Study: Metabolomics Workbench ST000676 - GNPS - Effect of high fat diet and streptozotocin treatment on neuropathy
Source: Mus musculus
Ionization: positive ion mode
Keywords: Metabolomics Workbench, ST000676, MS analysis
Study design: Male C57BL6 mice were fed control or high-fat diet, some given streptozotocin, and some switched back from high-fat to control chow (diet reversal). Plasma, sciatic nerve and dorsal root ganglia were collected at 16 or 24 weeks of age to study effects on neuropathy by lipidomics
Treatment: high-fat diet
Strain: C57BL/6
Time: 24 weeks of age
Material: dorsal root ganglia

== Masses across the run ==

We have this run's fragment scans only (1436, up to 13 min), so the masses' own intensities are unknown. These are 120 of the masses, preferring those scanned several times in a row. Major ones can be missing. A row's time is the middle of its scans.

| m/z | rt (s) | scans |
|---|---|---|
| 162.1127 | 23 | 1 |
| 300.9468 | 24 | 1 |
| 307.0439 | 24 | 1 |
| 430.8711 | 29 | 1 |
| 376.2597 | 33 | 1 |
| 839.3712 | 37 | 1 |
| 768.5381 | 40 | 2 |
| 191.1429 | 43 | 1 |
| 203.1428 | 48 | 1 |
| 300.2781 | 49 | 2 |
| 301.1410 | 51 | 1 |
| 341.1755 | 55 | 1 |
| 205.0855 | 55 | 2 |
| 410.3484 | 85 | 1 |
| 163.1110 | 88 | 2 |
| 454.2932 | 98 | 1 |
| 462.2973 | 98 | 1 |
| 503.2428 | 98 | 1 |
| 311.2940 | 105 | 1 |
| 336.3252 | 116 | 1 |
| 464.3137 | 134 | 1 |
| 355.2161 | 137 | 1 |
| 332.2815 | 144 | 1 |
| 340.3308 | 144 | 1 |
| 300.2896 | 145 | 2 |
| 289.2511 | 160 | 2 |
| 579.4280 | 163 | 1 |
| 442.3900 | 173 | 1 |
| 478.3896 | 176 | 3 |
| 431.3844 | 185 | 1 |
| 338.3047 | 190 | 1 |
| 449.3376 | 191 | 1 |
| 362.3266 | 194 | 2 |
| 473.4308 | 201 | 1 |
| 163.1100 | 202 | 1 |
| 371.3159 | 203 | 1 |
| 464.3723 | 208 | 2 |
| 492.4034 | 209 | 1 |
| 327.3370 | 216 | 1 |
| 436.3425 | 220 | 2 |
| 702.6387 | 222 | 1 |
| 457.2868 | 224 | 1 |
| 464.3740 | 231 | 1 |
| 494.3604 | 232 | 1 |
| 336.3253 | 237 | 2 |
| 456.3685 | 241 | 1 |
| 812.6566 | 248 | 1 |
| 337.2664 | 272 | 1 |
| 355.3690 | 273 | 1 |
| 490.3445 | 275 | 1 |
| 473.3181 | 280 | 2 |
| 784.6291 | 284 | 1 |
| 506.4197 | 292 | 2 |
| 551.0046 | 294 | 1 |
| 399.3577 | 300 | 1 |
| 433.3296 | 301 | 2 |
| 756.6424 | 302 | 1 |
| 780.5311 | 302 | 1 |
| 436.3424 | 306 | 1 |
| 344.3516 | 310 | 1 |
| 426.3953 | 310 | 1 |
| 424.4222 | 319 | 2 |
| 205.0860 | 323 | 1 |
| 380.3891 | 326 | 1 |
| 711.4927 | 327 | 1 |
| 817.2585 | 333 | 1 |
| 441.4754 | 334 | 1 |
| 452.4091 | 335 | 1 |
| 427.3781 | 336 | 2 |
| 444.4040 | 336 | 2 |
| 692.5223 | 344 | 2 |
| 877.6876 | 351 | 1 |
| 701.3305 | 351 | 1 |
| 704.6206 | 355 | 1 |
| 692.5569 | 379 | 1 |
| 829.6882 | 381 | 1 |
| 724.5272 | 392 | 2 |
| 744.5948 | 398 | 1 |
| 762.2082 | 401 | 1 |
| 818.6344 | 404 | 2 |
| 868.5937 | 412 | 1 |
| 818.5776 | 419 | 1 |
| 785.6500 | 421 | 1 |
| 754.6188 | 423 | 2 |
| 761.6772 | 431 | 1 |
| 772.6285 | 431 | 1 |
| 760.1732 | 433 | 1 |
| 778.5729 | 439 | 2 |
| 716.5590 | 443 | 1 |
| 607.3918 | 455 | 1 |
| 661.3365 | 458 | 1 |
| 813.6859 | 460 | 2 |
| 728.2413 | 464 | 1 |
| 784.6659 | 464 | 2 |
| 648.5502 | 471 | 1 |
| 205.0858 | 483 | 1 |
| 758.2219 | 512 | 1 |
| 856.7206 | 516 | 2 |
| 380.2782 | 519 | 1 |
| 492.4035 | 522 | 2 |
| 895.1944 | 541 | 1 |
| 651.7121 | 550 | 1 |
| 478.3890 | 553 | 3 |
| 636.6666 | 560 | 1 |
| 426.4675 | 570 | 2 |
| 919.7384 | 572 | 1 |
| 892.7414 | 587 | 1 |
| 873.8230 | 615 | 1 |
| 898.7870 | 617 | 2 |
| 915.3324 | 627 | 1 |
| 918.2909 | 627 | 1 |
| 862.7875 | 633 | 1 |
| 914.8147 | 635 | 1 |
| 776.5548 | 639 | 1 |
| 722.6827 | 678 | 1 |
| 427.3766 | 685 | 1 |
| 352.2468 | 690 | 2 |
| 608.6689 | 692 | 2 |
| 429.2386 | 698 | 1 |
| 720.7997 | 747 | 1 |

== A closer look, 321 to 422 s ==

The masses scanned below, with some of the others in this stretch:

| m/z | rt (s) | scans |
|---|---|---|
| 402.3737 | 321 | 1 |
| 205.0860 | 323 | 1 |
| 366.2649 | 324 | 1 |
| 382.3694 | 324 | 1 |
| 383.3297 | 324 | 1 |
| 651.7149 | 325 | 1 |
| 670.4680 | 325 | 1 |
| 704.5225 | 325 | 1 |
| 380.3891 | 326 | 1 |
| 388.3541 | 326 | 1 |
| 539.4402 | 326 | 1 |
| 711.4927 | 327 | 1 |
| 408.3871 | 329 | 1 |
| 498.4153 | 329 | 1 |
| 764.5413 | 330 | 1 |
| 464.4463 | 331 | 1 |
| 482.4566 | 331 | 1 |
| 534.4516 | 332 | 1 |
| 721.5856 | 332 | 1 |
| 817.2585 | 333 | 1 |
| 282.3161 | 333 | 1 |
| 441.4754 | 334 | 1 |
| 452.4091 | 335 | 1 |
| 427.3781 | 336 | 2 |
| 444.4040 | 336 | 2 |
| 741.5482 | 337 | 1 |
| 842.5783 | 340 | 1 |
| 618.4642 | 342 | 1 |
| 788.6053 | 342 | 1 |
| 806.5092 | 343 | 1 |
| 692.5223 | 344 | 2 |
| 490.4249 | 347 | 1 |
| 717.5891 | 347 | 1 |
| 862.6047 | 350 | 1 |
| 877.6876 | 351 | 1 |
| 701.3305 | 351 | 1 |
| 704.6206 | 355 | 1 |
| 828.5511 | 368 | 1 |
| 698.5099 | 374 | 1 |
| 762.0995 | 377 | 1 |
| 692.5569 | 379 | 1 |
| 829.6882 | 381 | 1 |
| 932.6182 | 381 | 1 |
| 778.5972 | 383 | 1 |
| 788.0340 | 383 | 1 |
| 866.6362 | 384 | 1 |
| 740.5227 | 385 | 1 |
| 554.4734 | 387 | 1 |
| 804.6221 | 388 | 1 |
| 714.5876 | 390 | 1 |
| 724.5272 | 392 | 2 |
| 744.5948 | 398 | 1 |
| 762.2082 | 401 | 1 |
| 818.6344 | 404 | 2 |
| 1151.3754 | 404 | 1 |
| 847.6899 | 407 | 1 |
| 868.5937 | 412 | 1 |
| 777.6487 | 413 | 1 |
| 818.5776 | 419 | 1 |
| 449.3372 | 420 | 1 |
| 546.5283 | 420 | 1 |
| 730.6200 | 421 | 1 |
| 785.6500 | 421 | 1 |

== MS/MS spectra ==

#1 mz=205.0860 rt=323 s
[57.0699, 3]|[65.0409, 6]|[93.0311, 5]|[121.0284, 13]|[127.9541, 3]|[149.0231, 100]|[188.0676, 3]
Likely Monobutyl phthalate, CCCCOC(=O)c1ccccc1C(=O)O or a close isomer (C12H14O4, [M+H-H2O]+).
Peak formulas, by exact mass: 149.0231 = C8H5O3+ (C4H8 lost); 121.0284 = C7H5O2+ (C5H8O lost)
Candidates for C12H14O4 [M+H-H2O]+, with the chance of each: Monobutyl phthalate, CCCCOC(=O)c1ccccc1C(=O)O, p=0.38; other, p=0.62

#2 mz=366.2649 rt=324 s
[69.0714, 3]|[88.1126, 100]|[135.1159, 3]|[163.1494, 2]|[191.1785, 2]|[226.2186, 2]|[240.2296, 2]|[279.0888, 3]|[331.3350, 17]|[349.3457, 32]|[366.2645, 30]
Best ion formula, uncertain: C21H36NO4+. This scan alone may not settle the call.
Peak formulas, by exact mass: 366.2645 = C21H36NO4+ (precursor); 88.1126 = C5H14N+

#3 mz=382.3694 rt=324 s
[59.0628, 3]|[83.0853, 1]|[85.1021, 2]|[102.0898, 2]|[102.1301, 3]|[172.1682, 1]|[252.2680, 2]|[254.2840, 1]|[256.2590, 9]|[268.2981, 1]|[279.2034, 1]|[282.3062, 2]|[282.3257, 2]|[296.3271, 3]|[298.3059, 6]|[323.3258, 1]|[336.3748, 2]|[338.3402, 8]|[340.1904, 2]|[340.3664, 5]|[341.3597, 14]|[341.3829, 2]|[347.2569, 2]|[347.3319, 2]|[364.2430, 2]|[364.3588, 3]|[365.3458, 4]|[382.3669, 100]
Best ion formula, uncertain: C24H48NO2+.

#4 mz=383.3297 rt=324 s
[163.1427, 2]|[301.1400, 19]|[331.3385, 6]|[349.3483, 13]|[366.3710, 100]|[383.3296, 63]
Best ion formula, uncertain: C27H43O+. The call may need more than this one scan. Much of the strong signal is not assigned to this ion.

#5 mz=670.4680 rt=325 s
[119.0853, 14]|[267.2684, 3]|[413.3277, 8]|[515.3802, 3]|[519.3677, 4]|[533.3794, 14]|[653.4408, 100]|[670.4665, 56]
Ion C40H64NO7+, likely [M+NH4]+ of C40H60O7; structure open.
Peak formulas, by exact mass: 670.4665 = C40H64NO7+ (precursor); 653.4408 = C40H61O7+ (NH3 lost); 533.3794 = C32H53O6+; 413.3277 = C24H45O5+; 119.0853 = C9H11+

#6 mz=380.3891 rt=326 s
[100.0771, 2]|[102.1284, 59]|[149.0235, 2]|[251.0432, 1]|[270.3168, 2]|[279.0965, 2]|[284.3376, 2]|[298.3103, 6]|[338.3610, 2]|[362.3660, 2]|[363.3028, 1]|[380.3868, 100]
Candidate ion formulas, none certain: C25H50NO+ 0.67. If right, neutral C25H49NO, [M+H]+. If C25H50NO+: assigned product ions: 298.3103 C19H40NO+, 102.1284 C6H16N+.

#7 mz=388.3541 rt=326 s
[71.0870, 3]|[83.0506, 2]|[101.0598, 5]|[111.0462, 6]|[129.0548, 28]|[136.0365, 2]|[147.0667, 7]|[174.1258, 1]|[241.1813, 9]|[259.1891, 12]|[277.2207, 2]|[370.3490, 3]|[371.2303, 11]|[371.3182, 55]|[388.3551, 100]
Ion formula C24H47NNaO+; adduct and structure open. Another ion of the same compound would help confirm this.

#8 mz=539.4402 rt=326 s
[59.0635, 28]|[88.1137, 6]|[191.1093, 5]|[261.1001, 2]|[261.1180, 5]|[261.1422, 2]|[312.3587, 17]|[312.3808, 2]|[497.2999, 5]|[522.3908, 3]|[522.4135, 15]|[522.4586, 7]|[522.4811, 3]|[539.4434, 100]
Best ion formula, uncertain: C31H59N2O5+. Another ion of the same compound would help confirm this.

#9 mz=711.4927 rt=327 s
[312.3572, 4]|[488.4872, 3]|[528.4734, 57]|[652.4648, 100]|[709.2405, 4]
Best ion formula, uncertain: C42H67N2O7+. Another ion of the same compound would help confirm this.
Peak formulas, by exact mass: 652.4648 = C41H64O6+•

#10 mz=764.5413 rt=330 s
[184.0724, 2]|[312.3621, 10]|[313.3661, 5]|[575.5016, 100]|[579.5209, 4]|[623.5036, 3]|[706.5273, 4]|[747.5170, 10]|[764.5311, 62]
Level 3: PG 34:2 | C40H75O10P | [M+NH4]+.
Peak formulas, by exact mass: 747.5170 = C40H76O10P+ (NH3 lost); 575.5016 = C37H67O4+; 312.3621 = C21H46N+

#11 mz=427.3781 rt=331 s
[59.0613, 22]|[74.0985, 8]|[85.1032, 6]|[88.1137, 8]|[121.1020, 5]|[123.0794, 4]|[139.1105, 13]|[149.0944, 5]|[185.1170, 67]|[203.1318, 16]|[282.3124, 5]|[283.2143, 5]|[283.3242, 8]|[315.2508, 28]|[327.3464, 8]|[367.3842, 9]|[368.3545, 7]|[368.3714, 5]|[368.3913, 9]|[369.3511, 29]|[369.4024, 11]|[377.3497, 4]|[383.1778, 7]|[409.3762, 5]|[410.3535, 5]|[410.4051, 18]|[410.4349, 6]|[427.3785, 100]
Ion C26H51O4+, likely [M+H]+ of C26H50O4; structure open.

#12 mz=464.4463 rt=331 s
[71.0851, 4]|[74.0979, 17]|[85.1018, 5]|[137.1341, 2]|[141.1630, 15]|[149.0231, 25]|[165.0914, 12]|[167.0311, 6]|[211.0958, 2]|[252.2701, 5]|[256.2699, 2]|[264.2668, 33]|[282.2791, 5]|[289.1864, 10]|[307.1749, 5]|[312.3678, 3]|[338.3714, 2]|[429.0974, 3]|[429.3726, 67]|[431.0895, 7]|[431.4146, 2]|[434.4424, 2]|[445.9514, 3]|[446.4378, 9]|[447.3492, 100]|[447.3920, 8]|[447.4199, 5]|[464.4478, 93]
Best ion formula, uncertain: C30H58NO2+. Another ion of the same compound would help confirm this. Much of the strong signal is not assigned to this ion.

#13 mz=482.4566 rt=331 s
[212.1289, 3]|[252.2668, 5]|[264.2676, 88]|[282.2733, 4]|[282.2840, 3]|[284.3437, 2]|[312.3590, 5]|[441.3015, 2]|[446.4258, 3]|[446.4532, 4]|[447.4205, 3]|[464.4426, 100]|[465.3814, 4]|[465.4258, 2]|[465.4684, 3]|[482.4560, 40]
A weak lead: Cer 30:1;O2, C30H59NO3, [M+H]+.
Peak formulas, by exact mass: 482.4560 = C30H60NO3+ (precursor); 464.4426 = C30H58NO2+ (H2O lost); 264.2676 = C18H34N+; 252.2668 = C17H34N+

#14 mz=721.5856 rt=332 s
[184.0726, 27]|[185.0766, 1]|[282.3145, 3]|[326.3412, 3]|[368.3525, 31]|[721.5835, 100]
Candidate ion formulas, none certain: C39H82N2O7P+ 0.44.

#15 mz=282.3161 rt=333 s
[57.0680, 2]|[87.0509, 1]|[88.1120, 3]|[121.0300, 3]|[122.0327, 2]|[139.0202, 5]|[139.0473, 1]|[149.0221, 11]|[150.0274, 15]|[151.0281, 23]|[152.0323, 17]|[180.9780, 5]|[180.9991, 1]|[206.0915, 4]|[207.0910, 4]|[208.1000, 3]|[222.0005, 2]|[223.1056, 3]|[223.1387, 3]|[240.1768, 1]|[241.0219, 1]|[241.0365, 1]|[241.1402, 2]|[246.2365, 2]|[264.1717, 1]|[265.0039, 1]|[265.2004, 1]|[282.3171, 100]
Ion formula C19H40N+; adduct and structure open. Possibly formed in the source.

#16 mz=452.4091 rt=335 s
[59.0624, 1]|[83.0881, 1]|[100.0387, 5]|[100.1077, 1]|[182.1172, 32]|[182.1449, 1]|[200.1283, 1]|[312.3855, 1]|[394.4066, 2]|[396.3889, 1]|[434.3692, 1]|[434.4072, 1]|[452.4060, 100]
Ion C28H54NO3+, likely [M+H]+ of C28H53NO3; structure open.
Peak formulas, by exact mass: 452.4060 = C28H54NO3+ (precursor); 394.4066 = C26H52NO+ (C2H2O2 lost); 182.1172 = C10H16NO2+; 100.0387 = C4H6NO2+
Candidates for C28H53NO3 [M+H]+, with the chance of each: CCCCCCCCCCCCCCCCCCOC(=O)CCC(=O)NC1CCCCC1 (in silico), p=0.21; other, p=0.79

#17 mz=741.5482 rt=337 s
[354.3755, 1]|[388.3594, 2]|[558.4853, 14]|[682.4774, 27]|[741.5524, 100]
Ion C39H79N2NaO7P+, likely [M+Na]+ of C39H79N2O7P; structure open. Likely class: Sphingolipids.
Peak formulas, by exact mass: 741.5524 = C39H79N2NaO7P+ (precursor); 682.4774 = C36H70NNaO7P+ (C3H9N lost); 388.3594 = C26H46NO+

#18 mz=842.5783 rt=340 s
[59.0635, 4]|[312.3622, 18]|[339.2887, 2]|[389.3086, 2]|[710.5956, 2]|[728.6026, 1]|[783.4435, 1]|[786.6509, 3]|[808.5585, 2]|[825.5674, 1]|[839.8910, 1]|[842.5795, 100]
Best ion formula, uncertain: C50H76N5O6+. Another ion of the same compound would help confirm this.
Peak formulas, by exact mass: 842.5795 = C50H76N5O6+ (precursor); 710.5956 = C48H76N3O+; 339.2887 = C21H39O3+; 312.3622 = C21H46N+

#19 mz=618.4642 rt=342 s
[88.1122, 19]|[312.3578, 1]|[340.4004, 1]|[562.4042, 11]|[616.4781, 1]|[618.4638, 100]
Mass differences fit C4H8 to 562.4042. By mass alone: 88.1122 C5H14N+. Candidate ion formulas, none certain: C44H60NO+ 0.09.

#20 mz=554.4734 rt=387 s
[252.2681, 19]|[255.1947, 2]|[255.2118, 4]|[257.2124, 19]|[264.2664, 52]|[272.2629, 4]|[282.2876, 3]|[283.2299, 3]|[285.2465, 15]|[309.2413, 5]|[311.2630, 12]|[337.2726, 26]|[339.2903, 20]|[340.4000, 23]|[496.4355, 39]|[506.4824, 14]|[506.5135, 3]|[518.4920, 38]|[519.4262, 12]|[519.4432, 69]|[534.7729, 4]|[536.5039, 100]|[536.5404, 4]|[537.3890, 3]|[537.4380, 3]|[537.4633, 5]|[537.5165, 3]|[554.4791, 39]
Best ion formula, uncertain: C33H64NO5+. This scan alone may not settle the call.
Peak formulas, by exact mass: 554.4791 = C33H64NO5+ (precursor); 519.4432 = C33H59O4+ (H2O + NH3 lost); 496.4355 = C30H58NO4+ (C3H6O lost); 339.2903 = C21H39O3+; 337.2726 = C21H37O3+; 309.2413 = C19H33O3+; 285.2465 = C20H31N+•; 264.2664 = C18H34N+; 257.2124 = C15H29O3+; 255.2118 = C19H27+; 252.2681 = C17H34N+

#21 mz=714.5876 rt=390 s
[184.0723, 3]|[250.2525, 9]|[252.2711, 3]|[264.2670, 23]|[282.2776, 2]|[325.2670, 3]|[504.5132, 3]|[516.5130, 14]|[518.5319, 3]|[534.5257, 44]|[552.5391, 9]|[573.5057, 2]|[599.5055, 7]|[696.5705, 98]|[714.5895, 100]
Ion formula C41H80NO8+; adduct and structure open.

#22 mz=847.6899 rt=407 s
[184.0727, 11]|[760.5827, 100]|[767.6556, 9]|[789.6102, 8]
Probably PC 39:1, C47H92NO8P, as [M+NH4]+.
Peak formulas, by exact mass: 789.6102 = C43H86N2O8P+ (C4H10 lost); 760.5827 = C42H83NO8P+ (C5H13N lost); 184.0727 = C5H15NO4P+

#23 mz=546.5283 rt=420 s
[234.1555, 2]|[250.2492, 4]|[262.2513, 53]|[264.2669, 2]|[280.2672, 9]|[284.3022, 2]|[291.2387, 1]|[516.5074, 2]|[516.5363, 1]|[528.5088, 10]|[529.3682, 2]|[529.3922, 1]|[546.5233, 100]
A weak lead: Cer 36:2;O2, C36H69NO3, [M+H-H2O]+. Another ion of the same compound would help confirm this.
Peak formulas, by exact mass: 546.5233 = C36H68NO2+ (precursor); 262.2513 = C18H32N+

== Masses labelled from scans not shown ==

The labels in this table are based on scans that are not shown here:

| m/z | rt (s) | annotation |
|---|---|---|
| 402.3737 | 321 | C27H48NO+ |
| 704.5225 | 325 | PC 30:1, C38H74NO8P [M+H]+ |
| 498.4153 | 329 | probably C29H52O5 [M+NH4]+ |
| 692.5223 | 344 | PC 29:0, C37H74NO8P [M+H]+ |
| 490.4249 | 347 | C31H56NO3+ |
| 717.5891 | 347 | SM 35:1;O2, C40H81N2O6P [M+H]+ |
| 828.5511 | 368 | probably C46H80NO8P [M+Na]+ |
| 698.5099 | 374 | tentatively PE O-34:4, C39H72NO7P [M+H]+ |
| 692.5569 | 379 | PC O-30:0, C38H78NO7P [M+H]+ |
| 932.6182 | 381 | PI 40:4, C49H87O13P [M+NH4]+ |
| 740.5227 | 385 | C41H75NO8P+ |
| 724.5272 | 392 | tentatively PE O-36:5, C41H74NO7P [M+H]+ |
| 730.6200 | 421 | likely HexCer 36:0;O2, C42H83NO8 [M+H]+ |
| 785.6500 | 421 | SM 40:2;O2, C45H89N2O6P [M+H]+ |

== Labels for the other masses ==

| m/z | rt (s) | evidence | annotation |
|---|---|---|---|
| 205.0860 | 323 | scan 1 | likely Monobutyl phthalate or an isomer, C12H14O4 [M+H-H2O]+, usually a lab contaminant |
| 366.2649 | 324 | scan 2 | tentatively C21H36NO4+ |
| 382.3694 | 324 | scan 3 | tentatively C24H48NO2+ |
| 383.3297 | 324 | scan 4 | tentatively C27H43O+ (the spectrum may be mixed) |
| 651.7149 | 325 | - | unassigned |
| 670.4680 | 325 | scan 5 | probably C40H60O7 [M+NH4]+ |
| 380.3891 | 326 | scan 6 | unassigned |
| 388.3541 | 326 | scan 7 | probably C24H47NNaO+ |
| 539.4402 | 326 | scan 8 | tentatively C31H59N2O5+ |
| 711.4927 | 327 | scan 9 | tentatively C42H67N2O7+ |
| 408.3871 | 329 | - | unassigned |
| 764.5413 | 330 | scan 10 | PG 34:2 or its isomer BMP, C40H75O10P [M+NH4]+ |
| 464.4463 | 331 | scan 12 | tentatively C30H58NO2+ (the spectrum may be mixed) |
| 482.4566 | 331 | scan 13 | tentatively Cer 30:1;O2, C30H59NO3 [M+H]+ |
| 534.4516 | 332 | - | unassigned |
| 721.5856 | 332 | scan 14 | unassigned |
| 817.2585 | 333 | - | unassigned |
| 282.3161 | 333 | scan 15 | probably C19H40N+ |
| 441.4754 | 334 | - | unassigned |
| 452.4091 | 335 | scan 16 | probably C28H53NO3 [M+H]+ |
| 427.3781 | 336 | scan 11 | probably C26H50O4 [M+H]+ |
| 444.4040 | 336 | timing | probably [M+NH4]+ of the molecule that gives 427.3781 (C26H50O4) |
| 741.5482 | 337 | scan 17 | probably C39H79N2O7P [M+Na]+ |
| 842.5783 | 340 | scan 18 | tentatively C50H76N5O6+ |
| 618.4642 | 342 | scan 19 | unassigned |
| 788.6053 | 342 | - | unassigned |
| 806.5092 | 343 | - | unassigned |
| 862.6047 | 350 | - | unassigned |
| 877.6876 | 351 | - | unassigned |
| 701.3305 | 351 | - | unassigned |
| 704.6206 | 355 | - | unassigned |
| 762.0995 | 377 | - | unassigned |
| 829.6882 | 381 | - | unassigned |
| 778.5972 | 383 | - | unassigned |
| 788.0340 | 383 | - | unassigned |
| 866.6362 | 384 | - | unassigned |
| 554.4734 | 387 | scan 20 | tentatively C33H64NO5+ |
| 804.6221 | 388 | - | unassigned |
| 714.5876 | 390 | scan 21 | probably C41H80NO8+ |
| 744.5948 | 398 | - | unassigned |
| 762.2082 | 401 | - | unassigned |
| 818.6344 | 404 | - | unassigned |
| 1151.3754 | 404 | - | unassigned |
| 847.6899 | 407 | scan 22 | likely PC 39:1, C47H92NO8P [M+NH4]+ |
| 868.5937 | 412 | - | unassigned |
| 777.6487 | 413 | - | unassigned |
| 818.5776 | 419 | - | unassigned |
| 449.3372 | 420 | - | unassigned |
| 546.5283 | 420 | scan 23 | tentatively Cer 36:2;O2, C36H69NO3 [M+H-H2O]+ |

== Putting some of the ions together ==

- At 336 s, 2 masses probably come from one molecule, C26H50O4: 427.3781 [M+H]+ and 444.4040 [M+NH4]+.